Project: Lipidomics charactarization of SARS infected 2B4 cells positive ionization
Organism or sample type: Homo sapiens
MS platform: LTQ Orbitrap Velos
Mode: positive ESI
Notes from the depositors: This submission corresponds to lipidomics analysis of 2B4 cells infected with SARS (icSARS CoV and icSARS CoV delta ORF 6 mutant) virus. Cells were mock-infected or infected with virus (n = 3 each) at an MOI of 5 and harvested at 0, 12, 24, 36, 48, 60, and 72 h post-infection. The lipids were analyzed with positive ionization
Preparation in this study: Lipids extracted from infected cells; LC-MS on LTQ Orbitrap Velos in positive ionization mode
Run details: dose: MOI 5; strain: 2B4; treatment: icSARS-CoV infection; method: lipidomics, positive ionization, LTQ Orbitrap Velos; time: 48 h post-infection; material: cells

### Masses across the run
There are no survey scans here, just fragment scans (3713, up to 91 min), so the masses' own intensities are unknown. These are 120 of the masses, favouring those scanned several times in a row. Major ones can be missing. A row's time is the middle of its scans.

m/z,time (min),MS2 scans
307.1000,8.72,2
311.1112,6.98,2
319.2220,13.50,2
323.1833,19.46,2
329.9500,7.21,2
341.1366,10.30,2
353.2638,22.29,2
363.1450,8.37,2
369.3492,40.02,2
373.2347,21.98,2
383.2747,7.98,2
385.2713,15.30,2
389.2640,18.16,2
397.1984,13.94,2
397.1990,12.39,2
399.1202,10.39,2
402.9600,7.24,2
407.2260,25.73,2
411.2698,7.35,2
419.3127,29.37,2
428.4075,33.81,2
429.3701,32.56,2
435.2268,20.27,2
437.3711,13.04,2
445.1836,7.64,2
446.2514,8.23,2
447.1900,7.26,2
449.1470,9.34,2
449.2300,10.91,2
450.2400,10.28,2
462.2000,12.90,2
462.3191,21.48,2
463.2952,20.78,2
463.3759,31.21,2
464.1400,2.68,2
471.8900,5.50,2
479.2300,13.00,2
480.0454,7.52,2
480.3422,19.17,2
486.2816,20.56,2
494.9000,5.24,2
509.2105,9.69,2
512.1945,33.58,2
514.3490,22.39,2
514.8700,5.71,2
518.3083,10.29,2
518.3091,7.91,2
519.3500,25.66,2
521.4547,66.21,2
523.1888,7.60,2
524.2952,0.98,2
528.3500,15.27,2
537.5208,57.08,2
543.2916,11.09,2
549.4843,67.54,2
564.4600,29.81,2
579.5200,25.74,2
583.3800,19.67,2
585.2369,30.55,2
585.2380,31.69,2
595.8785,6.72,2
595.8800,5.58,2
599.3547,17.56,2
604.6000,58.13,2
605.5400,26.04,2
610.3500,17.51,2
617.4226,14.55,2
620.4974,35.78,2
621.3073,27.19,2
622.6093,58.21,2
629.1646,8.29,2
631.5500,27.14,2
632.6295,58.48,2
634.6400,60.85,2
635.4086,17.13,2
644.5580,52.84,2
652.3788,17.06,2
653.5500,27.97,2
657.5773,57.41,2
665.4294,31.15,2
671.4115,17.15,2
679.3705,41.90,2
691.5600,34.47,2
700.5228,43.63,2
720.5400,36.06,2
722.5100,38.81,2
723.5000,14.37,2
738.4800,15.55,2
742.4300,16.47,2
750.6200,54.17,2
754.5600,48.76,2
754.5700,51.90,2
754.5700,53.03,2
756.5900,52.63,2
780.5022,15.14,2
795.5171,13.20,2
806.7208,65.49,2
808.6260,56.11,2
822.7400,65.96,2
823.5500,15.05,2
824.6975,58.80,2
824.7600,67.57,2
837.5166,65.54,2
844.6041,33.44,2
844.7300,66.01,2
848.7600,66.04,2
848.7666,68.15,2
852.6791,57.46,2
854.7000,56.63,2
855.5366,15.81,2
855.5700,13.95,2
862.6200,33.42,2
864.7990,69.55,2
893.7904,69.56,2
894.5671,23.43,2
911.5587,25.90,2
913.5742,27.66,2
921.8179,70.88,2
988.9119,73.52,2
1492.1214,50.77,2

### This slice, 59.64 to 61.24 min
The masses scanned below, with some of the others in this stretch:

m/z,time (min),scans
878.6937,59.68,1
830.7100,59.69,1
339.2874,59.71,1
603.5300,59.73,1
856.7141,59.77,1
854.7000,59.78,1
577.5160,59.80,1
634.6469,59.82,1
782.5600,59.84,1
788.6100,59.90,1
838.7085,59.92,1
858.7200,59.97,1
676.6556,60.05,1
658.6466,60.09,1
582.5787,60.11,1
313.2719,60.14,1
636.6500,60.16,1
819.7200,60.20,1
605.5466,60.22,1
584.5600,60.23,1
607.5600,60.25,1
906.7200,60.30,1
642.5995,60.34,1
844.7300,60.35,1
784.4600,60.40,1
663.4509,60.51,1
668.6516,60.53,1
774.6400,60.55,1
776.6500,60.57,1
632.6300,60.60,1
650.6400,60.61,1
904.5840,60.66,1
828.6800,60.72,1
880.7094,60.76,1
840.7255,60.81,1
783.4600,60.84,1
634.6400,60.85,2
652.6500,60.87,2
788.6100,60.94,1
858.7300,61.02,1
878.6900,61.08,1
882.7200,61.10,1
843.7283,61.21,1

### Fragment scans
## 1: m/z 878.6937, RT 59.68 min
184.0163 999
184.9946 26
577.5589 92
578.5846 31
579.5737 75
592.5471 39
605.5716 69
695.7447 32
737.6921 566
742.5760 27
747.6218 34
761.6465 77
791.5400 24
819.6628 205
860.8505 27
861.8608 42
Composition C52H97NO7P+; not identified further. A better scan would help confirm this.

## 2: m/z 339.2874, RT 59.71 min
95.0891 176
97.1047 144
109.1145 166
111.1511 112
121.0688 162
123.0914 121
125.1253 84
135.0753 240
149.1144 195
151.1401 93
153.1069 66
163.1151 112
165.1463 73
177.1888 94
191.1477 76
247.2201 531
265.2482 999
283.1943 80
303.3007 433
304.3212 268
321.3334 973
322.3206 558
Tentative composition C21H39O3+. A better scan would help confirm this. Some main peaks are unassigned, so the spectrum may be mixed.

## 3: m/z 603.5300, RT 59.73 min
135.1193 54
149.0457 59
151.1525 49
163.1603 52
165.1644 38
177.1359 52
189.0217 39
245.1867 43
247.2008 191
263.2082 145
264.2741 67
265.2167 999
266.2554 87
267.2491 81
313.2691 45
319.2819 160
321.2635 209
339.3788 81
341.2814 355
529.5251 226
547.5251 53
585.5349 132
Composition C39H71O4+; not identified further. A better scan would help confirm this.

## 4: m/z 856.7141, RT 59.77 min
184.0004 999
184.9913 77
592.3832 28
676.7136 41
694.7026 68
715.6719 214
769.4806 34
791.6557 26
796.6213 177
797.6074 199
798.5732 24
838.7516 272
Tentative composition C50H98NO9+. A better scan would help confirm this.

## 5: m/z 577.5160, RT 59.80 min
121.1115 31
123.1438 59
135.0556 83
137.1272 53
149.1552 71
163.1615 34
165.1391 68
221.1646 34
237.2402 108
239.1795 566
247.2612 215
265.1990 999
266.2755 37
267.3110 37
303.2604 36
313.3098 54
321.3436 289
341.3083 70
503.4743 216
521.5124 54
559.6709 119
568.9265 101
Composition C37H69O4+; not identified further. A better scan would help confirm this.

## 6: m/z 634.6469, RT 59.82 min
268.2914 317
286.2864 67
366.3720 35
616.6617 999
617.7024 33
Composition C42H84NO2+; not identified further. A better scan would help confirm this. Some main peaks are unassigned, so the spectrum may be mixed.

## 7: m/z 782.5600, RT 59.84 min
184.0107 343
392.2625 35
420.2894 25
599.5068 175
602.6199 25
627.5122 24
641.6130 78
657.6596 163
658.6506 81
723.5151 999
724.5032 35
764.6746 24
Composition C42H82NNaO8P+; not identified further. (p = 0.92) Likely class: Glycerophospholipids. A better scan would help confirm this.

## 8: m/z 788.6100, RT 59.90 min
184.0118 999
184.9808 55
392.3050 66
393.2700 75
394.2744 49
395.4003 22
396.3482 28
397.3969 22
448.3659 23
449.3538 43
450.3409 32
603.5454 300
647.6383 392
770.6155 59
Tentative composition C44H87NO8P+. A better scan would help confirm this. (p = 0.68)

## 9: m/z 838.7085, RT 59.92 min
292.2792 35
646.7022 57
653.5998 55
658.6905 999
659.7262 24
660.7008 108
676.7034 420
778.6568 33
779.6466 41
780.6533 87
Composition C50H96NO8+; not identified further. A better scan would help confirm this.

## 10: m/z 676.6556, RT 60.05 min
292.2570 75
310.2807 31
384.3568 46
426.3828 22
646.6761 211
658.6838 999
Likely inorganic or metal-containing ion. (p = 0.80)

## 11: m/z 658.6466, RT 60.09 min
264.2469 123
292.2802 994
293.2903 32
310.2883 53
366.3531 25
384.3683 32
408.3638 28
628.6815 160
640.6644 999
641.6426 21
Tentative composition C44H84NO2+. A better scan would help confirm this. Some main peaks are unassigned, so the spectrum may be mixed.

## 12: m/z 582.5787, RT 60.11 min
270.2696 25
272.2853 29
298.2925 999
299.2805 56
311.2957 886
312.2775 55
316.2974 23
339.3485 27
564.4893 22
Composition C37H76NO3+; not identified further. A better scan would help confirm this.

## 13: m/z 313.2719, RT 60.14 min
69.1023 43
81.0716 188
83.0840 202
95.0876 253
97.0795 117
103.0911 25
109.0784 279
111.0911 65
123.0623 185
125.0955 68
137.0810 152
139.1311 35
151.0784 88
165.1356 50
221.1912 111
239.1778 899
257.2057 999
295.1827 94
Tentative composition C19H37O3+. A better scan would help confirm this. Some main peaks are unassigned, so the spectrum may be mixed.

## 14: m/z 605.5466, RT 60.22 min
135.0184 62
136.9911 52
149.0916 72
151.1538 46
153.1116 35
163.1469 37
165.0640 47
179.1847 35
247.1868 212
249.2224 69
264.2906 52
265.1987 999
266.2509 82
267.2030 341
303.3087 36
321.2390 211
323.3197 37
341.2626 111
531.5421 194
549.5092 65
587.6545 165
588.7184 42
Composition C39H73O4+; not identified further. A better scan would help confirm this.

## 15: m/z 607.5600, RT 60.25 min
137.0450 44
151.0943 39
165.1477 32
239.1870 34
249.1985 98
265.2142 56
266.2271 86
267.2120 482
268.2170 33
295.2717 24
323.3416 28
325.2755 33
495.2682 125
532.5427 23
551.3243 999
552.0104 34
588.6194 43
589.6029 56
Tentative composition C39H75O4+. A better scan would help confirm this.

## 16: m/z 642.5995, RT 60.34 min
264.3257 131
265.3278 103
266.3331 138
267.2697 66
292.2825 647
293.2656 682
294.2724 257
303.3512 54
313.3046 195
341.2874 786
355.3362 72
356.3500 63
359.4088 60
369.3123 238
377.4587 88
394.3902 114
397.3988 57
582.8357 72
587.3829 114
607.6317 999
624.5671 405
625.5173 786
Tentative composition C39H80NO5+.

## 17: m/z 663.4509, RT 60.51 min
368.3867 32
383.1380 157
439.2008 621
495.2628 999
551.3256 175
[M+H]+ of C42H63O4P; probably Tris(2,4-di-tert-butylphenyl)phosphate, CC(C)(C)c1ccc(OP(=O)(Oc2ccc(C(C)(C)C)cc2C(C)(C)C)Oc2ccc(C(C)(C)C)cc2C(C)(C)C)c(C(C)(C)C)c1 or a near isomer. (p = 0.83).
Ranked candidates for C42H63O4P [M+H]+:
0.43 Tris(2,4-di-tert-butylphenyl)phosphate, CC(C)(C)c1ccc(OP(=O)(Oc2ccc(C(C)(C)C)cc2C(C)(C)C)Oc2ccc(C(C)(C)C)cc2C(C)(C)C)c(C(C)(C)C)c1
0.03 tris(3,5-ditert-butylphenyl) phosphate, CC(C)(C)c1cc(OP(=O)(Oc2cc(C(C)(C)C)cc(C(C)(C)C)c2)Oc2cc(C(C)(C)C)cc(C(C)(C)C)c2)cc(C(C)(C)C)c1
0.54 none of these
Annotated peaks:
383.1380 = C22H24O4P+
439.2008 = C26H32O4P+
495.2628 = C30H40O4P+
551.3256 = C34H48O4P+

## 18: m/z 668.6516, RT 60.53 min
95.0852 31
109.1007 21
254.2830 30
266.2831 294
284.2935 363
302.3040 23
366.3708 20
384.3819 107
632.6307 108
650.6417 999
Likely formula C42H85NO4 ([M+H]+, ion C42H86NO4+). (p = 1.00).
Annotated peaks:
266.2831 = C18H36N+
284.2935 = C18H38NO+
384.3819 = C24H50NO2+
632.6307 = C42H82NO2+
650.6417 = C42H84NO3+

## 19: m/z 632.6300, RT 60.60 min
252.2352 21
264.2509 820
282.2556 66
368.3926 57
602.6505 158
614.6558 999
Composition C42H82NO2+; not identified further. A better scan would help confirm this. Some main peaks are unassigned, so the spectrum may be mixed.

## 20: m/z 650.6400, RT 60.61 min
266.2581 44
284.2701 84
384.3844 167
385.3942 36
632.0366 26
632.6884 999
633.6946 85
Tentative composition C42H84NO3+.

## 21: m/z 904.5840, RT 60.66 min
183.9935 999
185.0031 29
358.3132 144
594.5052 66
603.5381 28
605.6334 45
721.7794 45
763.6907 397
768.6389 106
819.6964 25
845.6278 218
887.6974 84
Tentative composition C47H87NO13P+. A better scan would help confirm this. (p = 0.71).
Annotated peaks:
594.5052 = C36H68NO5+

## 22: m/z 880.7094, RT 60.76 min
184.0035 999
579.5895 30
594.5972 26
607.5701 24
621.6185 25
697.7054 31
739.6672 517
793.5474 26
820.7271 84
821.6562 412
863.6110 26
Tentative composition C52H99NO7P+. A better scan would help confirm this.

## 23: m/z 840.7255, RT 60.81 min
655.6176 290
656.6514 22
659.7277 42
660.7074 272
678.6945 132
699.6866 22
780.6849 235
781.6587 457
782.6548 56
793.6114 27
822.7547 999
Tentative composition C50H98NO8+. A better scan would help confirm this.

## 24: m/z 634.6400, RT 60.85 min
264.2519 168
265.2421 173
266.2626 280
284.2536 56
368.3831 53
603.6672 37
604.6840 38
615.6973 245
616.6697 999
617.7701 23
Likely inorganic or metal-containing ion. A better scan would help confirm this. (p = 0.78)

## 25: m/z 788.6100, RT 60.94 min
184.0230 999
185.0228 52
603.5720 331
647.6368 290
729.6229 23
Tentative composition C44H87NO8P+. A better scan would help confirm this. (p = 0.69).
Annotated peaks:
184.0230 = C7H6NO5+
603.5720 = C43H73N+•

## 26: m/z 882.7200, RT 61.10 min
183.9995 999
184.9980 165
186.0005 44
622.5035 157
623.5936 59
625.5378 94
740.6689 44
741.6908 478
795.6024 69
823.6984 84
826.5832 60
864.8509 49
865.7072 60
Tentatively the lipid PC O-44:4 (C52H98NO7P, [M+H]+). The selected precursor is its M+2 isotope peak. (p = 0.64)

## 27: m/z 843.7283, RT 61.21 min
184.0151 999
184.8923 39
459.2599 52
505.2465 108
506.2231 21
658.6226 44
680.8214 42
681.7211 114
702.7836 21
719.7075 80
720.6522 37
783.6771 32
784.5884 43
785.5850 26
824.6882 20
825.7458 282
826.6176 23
Tentatively the lipid SM 44:1;O2 (C49H99N2O6P, [M+H]+). A better scan would help confirm this. (p = 0.67).
Annotated peaks:
184.0151 = C7H7NO3P+
658.6226 = C40H85NO3P+
681.7211 = C44H93N2O2+

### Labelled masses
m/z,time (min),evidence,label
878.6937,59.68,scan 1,probably C52H97NO7P+
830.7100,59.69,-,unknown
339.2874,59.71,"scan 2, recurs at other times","tentatively C21H39O3+ (the spectrum may be mixed) (perhaps background, or a peak's tail)"
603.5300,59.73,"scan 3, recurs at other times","probably C39H71O4+ (perhaps background, or a peak's tail)"
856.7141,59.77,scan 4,tentatively C50H98NO9+
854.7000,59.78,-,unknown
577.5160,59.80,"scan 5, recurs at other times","probably C37H69O4+ (perhaps background, or a peak's tail)"
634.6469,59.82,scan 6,probably C42H84NO2+ (the spectrum may be mixed)
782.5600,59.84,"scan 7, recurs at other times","probably C42H82NNaO8P+ (perhaps background, or a peak's tail)"
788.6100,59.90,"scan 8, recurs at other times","tentatively C44H87NO8P+ (perhaps background, or a peak's tail)"
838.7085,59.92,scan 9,probably C50H96NO8+
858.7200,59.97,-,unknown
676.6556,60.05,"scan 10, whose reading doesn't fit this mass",unknown
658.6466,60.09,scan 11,tentatively C44H84NO2+ (the spectrum may be mixed)
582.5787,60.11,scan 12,probably C37H76NO3+
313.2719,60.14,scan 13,tentatively C19H37O3+ (the spectrum may be mixed)
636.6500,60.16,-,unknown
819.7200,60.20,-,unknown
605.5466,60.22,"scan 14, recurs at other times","probably C39H73O4+ (perhaps background, or a peak's tail)"
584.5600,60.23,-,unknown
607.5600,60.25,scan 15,tentatively C39H75O4+
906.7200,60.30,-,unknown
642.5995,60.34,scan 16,tentatively C39H80NO5+
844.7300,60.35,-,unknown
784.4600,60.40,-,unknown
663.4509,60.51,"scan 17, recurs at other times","likely Tris(2,4-di-tert-butylphenyl)phosphate or an isomer, C42H63O4P [M+H]+, usually a lab contaminant (perhaps background, or a peak's tail)"
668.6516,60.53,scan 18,probably C42H85NO4 [M+H]+
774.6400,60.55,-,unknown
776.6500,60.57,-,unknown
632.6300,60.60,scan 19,probably C42H82NO2+ (the spectrum may be mixed)
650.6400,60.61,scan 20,tentatively C42H84NO3+
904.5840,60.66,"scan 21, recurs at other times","tentatively C47H87NO13P+ (perhaps background, or a peak's tail)"
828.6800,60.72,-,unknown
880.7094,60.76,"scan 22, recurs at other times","tentatively C52H99NO7P+ (perhaps background, or a peak's tail)"
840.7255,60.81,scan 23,tentatively C50H98NO8+
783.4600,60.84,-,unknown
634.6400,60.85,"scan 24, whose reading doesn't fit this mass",unknown
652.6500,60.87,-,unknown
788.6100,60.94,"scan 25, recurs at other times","tentatively C44H87NO8P+ (perhaps background, or a peak's tail)"
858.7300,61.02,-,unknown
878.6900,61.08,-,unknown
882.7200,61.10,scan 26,perhaps an isotope peak of C52H99NO7P+
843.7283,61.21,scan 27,"tentatively SM 44:1;O2, C49H99N2O6P [M+H]+"